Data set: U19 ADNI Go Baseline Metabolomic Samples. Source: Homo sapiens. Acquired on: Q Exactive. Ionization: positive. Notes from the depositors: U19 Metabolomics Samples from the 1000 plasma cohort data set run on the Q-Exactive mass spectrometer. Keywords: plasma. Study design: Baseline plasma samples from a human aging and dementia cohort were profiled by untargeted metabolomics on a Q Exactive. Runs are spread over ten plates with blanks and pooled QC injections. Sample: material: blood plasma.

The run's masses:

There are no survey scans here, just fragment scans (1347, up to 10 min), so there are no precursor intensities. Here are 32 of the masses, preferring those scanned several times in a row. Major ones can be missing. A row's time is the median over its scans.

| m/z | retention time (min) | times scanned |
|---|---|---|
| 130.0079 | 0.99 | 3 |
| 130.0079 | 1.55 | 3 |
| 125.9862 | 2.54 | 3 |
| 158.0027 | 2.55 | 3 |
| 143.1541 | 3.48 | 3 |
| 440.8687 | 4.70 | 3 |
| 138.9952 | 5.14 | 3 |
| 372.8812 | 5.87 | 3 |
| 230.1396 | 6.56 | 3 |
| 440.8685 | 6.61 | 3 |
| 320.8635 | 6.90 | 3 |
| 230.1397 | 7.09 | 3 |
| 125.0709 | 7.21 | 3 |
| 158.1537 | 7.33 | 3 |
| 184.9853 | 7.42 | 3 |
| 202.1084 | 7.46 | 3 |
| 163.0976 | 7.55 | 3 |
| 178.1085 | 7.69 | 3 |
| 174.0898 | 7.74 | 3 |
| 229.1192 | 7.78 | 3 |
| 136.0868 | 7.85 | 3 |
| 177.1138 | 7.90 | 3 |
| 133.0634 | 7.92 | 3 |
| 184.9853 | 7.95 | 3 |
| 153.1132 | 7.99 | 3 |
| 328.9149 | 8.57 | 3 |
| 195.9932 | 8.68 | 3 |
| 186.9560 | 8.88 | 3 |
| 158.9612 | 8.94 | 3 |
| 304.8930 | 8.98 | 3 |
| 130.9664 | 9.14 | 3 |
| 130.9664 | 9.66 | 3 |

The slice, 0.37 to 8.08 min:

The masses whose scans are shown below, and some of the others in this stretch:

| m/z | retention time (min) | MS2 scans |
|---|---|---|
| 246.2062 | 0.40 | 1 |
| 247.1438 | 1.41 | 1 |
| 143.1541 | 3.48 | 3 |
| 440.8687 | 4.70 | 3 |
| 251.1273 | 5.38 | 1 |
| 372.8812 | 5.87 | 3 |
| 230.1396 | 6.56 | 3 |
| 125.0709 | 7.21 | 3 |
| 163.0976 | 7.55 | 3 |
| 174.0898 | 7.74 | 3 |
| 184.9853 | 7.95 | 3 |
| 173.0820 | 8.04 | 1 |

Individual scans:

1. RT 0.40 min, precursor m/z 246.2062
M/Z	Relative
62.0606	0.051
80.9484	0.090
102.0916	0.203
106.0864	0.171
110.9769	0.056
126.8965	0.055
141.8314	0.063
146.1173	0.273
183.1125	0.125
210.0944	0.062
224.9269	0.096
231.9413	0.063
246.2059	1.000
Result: Ion formula C13H28NO3+; adduct and structure open.
Fragment ions:
  62.0606 = C2H8NO+
  102.0916 = C5H12NO+
  106.0864 = C4H12NO2+
  146.1173 = C7H16NO2+
  246.2059 = C13H28NO3+ precursor

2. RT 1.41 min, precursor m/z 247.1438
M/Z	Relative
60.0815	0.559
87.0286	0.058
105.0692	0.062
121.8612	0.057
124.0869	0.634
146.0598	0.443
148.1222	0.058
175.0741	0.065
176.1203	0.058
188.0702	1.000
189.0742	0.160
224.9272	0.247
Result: Ion formula C14H19N2O2+; adduct and structure open. Likely class: Carboxylic acids and derivatives.
Fragment ions:
  60.0815 = C3H10N+
  105.0692 = C8H9+
  146.0598 = C9H8NO+
  188.0702 = C11H10NO2+

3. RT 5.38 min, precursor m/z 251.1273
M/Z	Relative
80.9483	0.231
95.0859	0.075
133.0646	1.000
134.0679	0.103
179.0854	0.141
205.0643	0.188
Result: Ion C14H19O4+, likely [M+H]+ of C14H18O4; structure open.
Fragment ions:
  95.0859 = C7H11+
  133.0646 = C9H9O+
  179.0854 = C14H11+
Chance of each structure for C14H18O4 [M+H]+:
  Cinoxate, CCOCCOC(=O)C=Cc1ccc(OC)cc1 (40%)
  none of these (60%)

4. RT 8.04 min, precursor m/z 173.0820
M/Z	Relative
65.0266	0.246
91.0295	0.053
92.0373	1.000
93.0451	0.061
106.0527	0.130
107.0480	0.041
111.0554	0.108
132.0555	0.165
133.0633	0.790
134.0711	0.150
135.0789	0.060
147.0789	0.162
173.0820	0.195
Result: Ion formula C9H9N4+; adduct and structure open. Possibly formed in the source.
Fragment ions:
  65.0266 = C4H3N+•
  91.0295 = C5H3N2+
  92.0373 = C5H4N2+•
  93.0451 = C5H5N2+
  106.0527 = C6H6N2+•
  132.0555 = C7H6N3+
  133.0633 = C7H7N3+•
  134.0711 = C7H8N3+
  147.0789 = C8H9N3+•
  173.0820 = C9H9N4+ precursor

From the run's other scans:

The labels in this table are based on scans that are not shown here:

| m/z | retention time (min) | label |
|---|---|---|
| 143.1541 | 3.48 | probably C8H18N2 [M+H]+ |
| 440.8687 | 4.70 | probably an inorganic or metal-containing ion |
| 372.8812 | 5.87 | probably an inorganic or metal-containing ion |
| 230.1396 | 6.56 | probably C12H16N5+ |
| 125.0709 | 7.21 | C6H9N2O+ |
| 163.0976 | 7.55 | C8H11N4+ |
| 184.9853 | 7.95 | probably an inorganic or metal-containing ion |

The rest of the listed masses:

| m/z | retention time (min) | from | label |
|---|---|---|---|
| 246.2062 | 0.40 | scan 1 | C13H28NO3+ |
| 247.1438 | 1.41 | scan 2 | C14H19N2O2+ |
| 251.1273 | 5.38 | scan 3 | probably C14H18O4 [M+H]+ |
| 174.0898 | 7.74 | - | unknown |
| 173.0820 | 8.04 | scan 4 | probably C9H9N4+ |